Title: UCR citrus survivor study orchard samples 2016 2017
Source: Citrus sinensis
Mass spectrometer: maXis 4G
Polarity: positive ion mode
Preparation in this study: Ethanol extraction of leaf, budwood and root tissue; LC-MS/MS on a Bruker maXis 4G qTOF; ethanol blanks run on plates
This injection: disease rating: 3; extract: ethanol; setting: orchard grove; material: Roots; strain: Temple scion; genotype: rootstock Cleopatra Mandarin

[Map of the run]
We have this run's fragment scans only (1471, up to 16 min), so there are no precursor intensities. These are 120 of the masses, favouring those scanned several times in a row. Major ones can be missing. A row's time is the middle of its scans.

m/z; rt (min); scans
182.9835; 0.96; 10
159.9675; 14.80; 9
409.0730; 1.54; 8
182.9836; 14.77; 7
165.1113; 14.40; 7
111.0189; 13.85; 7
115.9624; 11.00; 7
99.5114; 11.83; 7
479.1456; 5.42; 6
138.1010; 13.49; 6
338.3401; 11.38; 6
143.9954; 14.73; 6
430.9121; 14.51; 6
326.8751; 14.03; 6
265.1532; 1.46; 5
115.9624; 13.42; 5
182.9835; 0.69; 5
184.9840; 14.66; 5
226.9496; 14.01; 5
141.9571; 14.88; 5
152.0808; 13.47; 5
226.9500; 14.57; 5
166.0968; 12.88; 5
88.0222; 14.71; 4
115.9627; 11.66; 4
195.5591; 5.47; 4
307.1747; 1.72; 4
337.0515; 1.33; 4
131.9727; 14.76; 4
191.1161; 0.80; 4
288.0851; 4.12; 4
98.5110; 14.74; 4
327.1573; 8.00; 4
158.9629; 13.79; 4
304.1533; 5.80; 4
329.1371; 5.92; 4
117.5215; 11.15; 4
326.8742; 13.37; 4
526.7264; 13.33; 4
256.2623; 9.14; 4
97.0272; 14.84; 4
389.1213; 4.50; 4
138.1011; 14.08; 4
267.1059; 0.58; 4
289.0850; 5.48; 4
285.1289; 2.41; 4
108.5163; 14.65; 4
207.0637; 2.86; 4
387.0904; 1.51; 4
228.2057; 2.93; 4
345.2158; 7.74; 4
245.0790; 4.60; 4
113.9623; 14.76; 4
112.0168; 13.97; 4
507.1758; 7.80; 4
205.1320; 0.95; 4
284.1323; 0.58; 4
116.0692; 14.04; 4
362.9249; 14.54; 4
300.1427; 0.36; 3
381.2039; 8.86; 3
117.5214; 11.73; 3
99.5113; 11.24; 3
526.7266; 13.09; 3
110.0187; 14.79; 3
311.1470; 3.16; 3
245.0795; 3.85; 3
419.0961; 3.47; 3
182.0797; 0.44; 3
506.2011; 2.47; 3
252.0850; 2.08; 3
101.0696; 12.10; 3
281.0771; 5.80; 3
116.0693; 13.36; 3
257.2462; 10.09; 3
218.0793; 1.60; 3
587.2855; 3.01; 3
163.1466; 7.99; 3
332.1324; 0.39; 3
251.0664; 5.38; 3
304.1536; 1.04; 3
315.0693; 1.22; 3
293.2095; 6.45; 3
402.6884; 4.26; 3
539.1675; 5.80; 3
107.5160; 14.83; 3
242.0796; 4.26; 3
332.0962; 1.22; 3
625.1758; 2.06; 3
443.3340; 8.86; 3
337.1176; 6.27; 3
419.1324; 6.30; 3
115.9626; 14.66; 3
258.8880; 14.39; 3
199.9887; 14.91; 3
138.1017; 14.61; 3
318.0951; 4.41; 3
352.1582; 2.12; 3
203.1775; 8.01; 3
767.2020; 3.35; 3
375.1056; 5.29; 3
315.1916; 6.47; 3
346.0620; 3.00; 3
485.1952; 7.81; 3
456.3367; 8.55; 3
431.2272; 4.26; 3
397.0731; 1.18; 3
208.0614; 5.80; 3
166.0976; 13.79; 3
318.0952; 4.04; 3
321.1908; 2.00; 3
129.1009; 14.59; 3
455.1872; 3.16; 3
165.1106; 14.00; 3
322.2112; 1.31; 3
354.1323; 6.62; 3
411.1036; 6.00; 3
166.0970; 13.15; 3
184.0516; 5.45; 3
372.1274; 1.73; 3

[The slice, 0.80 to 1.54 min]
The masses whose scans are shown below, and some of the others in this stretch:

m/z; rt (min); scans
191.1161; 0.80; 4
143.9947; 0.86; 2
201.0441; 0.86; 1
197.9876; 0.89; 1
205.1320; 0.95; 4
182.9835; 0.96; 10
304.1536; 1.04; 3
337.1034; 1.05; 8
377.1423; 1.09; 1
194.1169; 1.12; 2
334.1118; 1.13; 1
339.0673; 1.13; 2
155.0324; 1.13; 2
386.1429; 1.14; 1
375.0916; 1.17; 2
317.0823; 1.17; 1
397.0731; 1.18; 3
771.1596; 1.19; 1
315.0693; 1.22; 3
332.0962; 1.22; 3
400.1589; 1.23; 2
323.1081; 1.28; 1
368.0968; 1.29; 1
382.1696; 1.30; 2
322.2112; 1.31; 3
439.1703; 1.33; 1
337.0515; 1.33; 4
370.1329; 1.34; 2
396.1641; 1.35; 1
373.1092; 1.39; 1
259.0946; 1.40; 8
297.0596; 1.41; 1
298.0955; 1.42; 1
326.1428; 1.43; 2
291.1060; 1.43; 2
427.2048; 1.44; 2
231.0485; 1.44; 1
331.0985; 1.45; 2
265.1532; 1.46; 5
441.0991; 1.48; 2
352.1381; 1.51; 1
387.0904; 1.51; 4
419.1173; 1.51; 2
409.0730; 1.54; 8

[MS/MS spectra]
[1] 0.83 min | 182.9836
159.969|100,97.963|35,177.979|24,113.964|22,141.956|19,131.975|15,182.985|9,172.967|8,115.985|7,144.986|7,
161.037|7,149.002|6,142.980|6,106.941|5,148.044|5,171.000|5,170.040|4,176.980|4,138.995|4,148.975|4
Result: Likely inorganic or metal-containing ion. A better scan would help confirm this.

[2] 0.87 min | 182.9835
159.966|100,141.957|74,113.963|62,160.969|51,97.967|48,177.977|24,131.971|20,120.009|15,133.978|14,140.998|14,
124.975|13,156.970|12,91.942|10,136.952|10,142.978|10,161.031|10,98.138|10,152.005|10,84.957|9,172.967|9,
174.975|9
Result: Likely inorganic or metal-containing ion.

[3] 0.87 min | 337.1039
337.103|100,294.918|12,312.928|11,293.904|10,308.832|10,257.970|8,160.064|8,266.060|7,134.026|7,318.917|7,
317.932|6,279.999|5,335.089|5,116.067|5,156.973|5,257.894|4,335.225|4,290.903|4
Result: Tentative composition C18H18NaO5+. A better scan would help confirm this.

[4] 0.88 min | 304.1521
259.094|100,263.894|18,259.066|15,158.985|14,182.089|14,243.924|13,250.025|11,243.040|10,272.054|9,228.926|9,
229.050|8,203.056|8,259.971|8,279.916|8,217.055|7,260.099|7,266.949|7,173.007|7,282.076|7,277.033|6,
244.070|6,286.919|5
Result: Tentative composition C17H22NO4+. A better scan would help confirm this.
Fragment ions: 259.094 C15H15O4+ (C2H7N lost)

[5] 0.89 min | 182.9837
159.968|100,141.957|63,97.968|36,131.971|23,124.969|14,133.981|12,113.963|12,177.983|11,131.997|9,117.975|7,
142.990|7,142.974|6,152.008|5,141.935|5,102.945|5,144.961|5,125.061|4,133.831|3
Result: Likely inorganic or metal-containing ion.

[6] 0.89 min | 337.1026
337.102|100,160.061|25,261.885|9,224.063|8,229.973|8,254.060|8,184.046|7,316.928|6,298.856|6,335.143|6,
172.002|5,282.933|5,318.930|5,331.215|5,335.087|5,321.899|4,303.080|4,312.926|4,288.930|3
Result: Tentative composition C18H18NaO5+. A better scan would help confirm this.

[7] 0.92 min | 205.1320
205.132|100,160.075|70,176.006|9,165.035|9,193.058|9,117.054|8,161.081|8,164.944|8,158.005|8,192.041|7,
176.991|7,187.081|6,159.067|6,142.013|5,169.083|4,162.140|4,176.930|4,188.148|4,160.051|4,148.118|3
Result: C12H17N2O+; most likely C12H16N2O as [M+H]+. No structure assigned. Class: Indoles and derivatives. A better scan would help confirm this.
Fragment ions: 205.132 C12H17N2O+ precursor; 160.075 C10H10NO+ (C2H7N lost)

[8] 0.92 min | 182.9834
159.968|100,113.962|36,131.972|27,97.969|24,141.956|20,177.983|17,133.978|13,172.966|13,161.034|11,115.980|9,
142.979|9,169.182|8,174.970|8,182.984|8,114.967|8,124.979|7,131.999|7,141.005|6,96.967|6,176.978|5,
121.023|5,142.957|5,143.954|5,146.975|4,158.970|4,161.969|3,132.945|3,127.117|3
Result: Likely inorganic or metal-containing ion.

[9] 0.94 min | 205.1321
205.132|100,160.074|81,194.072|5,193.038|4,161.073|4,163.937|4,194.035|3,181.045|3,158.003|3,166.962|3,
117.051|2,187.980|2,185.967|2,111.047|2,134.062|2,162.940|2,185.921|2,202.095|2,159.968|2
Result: Ion formula C12H17N2O+; adduct and structure open. A better scan would help confirm this.
Fragment ions: 205.132 C12H17N2O+ precursor; 160.074 C10H10NO+ (C2H7N lost)
Candidates for C12H16N2O [M+H]+, with the chance of each: Psilocin, CN(C)CCc1c[nH]c2cccc(O)c12, p=0.05; 5-Methoxygramine, COc1ccc2[nH]cc(CN(C)C)c2c1, p=0.03; Bufotenine, CN(C)CCc1c[nH]c2ccc(O)cc12, p=0.03; other, p=0.89

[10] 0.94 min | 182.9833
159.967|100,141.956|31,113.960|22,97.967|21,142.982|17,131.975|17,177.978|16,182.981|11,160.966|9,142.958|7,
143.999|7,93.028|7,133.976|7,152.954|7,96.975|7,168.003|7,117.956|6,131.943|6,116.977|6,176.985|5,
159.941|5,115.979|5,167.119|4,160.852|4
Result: Likely inorganic or metal-containing ion.

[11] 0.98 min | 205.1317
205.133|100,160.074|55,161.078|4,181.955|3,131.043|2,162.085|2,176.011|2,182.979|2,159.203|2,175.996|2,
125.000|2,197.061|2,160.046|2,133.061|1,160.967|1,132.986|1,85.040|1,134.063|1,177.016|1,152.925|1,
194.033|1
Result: C12H17N2O+; most likely C12H16N2O as [M+H]+. No structure assigned. Class: Indoles and derivatives. A better scan would help confirm this.
Fragment ions: 205.133 C12H17N2O+ precursor; 160.074 C10H10NO+ (C2H7N lost)
Candidates for C12H16N2O [M+H]+, with the chance of each: Bufotenine, CN(C)CCc1c[nH]c2ccc(O)cc12, p=0.23; Psilocin, CN(C)CCc1c[nH]c2cccc(O)c12, p=0.07; other, p=0.70

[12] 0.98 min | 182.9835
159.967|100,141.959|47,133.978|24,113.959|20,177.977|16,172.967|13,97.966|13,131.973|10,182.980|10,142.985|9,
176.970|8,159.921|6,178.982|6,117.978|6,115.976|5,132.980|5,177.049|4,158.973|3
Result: Likely inorganic or metal-containing ion.

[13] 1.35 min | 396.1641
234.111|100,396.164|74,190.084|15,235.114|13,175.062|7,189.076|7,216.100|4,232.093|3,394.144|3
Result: C19H26NO8+; most likely C19H25NO8 as [M+H]+. No structure assigned.
Fragment ions: 396.164 C19H26NO8+ precursor; 234.111 C13H16NO3+; 190.084 C11H12NO2+; 189.076 C8H13O5+
Candidates for C19H25NO8 [M+H]+, with the chance of each: CC(O)Cc1cc(=O)c2cc(OC3OC(CO)C(O)C(O)C3O)ccc2n1C (in silico), p=0.12; other, p=0.88

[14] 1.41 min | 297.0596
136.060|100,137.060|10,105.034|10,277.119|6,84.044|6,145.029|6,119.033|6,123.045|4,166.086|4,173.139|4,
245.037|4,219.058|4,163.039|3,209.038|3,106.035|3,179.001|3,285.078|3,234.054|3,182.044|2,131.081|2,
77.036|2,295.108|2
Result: Tentative composition C13H13O8+. A better scan would help confirm this. Some main peaks are unassigned, so the spectrum may be mixed.

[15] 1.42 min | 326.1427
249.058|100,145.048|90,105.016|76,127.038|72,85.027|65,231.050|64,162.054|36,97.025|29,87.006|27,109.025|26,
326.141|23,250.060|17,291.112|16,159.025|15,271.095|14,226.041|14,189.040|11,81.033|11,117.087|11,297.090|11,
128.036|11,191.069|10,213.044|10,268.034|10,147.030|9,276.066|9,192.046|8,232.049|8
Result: Tentative composition C12H24NO9+. A better scan would help confirm this. Some main peaks are unassigned, so the spectrum may be mixed.

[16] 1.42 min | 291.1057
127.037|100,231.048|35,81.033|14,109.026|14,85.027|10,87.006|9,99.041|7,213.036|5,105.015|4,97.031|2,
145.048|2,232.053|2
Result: Tentative composition C12H19O8+. A better scan would help confirm this.
Fragment ions: 231.048 C9H11O7+ (C3H8O lost); 127.037 C6H7O3+; 85.027 C4H5O2+; 81.033 C5H5O+

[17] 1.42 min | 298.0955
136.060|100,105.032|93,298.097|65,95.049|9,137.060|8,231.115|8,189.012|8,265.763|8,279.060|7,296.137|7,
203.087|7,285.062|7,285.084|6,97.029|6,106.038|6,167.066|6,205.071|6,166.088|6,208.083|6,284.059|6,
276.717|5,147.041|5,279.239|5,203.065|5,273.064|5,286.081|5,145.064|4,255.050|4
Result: C11H16N5O3S+; most likely C11H15N5O3S as [M+H]+. No structure assigned. A better scan would help confirm this.
Fragment ions: 298.097 C11H16N5O3S+ precursor; 208.083 C8H10N5O2+ (C3H6OS lost); 205.071 C9H9N4O2+ (C2H7NOS lost); 189.012 C9H5N2OS+; 137.060 C8H9O2+; 105.032 C7H5O+; 97.029 C5H5O2+; 95.049 C6H7O+
Candidates for C11H15N5O3S [M+H]+, with the chance of each: 5'-methylthioadenosine, CSCC1OC(n2cnc3c(N)ncnc32)C(O)C1O, p=0.21; CSC1C(O)C(CO)OC1n1cnc2c(N)ncnc21, p=0.05; other, p=0.74

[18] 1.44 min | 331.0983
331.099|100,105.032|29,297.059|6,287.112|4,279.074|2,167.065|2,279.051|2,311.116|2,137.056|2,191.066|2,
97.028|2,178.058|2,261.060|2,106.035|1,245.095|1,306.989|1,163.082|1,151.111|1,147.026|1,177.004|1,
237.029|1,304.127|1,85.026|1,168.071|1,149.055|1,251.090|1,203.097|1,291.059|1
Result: C12H20NaO9+; most likely C12H20O9 as [M+Na]+. No structure assigned. Another ion of the same compound would help confirm this.
Fragment ions: 331.099 C12H20NaO9+ precursor; 287.112 C11H20NaO7+ (CO2 lost); 191.066 C9H12NaO3+; 151.111 C10H15O+; 147.026 C3H8NaO5+; 137.056 C6H10NaO2+; 97.028 C5H5O2+

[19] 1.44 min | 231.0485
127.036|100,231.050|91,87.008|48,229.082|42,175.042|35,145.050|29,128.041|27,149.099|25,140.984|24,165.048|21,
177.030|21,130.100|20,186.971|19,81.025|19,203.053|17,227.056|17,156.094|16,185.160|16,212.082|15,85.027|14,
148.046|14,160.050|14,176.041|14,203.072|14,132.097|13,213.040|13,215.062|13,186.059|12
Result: Ion formula C9H11O7+; adduct and structure open. A better scan would help confirm this.

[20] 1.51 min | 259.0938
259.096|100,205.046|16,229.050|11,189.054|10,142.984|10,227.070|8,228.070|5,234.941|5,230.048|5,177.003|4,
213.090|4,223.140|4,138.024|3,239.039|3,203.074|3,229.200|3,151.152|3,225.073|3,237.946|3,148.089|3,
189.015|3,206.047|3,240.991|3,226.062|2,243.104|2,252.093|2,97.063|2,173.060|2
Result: Tentative composition C13H16NaO4+.

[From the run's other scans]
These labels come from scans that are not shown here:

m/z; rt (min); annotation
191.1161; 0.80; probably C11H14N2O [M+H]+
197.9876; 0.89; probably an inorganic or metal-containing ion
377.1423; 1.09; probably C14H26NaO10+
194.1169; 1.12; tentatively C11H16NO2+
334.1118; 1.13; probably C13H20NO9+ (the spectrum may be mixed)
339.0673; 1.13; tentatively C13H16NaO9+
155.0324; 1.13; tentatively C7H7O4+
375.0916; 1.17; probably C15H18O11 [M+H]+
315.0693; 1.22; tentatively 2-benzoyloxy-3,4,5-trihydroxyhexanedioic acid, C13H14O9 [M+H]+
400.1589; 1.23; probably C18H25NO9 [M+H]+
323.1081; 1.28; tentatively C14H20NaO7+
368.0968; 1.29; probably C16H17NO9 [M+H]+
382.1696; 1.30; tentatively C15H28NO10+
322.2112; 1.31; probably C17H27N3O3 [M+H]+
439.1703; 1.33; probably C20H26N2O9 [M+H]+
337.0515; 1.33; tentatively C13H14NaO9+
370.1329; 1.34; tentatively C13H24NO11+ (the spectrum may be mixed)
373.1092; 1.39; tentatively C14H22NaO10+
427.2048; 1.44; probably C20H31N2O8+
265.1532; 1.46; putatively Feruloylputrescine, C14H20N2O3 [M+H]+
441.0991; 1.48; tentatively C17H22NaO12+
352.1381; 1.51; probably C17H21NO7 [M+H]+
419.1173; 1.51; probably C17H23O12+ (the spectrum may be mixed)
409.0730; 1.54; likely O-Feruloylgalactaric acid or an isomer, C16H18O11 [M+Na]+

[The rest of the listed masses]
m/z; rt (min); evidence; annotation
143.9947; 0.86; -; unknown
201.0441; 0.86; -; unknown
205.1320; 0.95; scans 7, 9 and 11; probably C12H16N2O [M+H]+
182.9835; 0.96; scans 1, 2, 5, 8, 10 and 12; probably an inorganic or metal-containing ion
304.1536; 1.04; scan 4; tentatively C17H22NO4+
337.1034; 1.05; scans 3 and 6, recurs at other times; tentatively C18H18NaO5+ (perhaps background, or a peak's tail)
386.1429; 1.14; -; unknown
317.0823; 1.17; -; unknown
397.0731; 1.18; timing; probably [M+Na]+ of the molecule that gives 375.0916 (C15H18O11)
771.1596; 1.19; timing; probably [2M+Na]+ of the molecule that gives 375.0916 (C15H18O11)
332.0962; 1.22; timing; probably [M+NH4]+ of the molecule that gives 315.0693 (C13H14O9)
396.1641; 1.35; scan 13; probably C19H25NO8 [M+H]+
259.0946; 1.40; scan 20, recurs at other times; tentatively C13H16NaO4+ (perhaps background, or a peak's tail)
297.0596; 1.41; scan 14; tentatively C13H13O8+ (the spectrum may be mixed)
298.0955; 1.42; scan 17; probably C11H15N5O3S [M+H]+
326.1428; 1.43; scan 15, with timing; probably [M+NH4]+ of the molecule that gives 331.0985 (C12H20O9)
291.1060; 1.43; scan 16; tentatively C12H19O8+
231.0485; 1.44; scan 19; probably C9H11O7+
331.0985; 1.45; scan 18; probably C12H20O9 [M+Na]+
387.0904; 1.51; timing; probably [M+H]+ of the molecule that gives 409.0730 (likely O-Feruloylgalactaric acid or an isomer)

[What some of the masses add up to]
- At 1.17 min, 3 masses probably come from one molecule, C15H18O11: 375.0916 [M+H]+, 397.0731 [M+Na]+ and 771.1596 [2M+Na]+.
- At 1.22 min, 2 masses probably come from one molecule, tentatively 2-benzoyloxy-3,4,5-trihydroxyhexanedioic acid (C13H14O9): 315.0693 [M+H]+ and 332.0962 [M+NH4]+.
- At 1.45 min, 2 masses probably come from one molecule, C12H20O9: 331.0985 [M+Na]+ and 326.1428 [M+NH4]+.
- At 1.54 min, 2 masses probably come from one molecule, likely O-Feruloylgalactaric acid or an isomer (C16H18O11): 409.0730 [M+Na]+ and 387.0904 [M+H]+.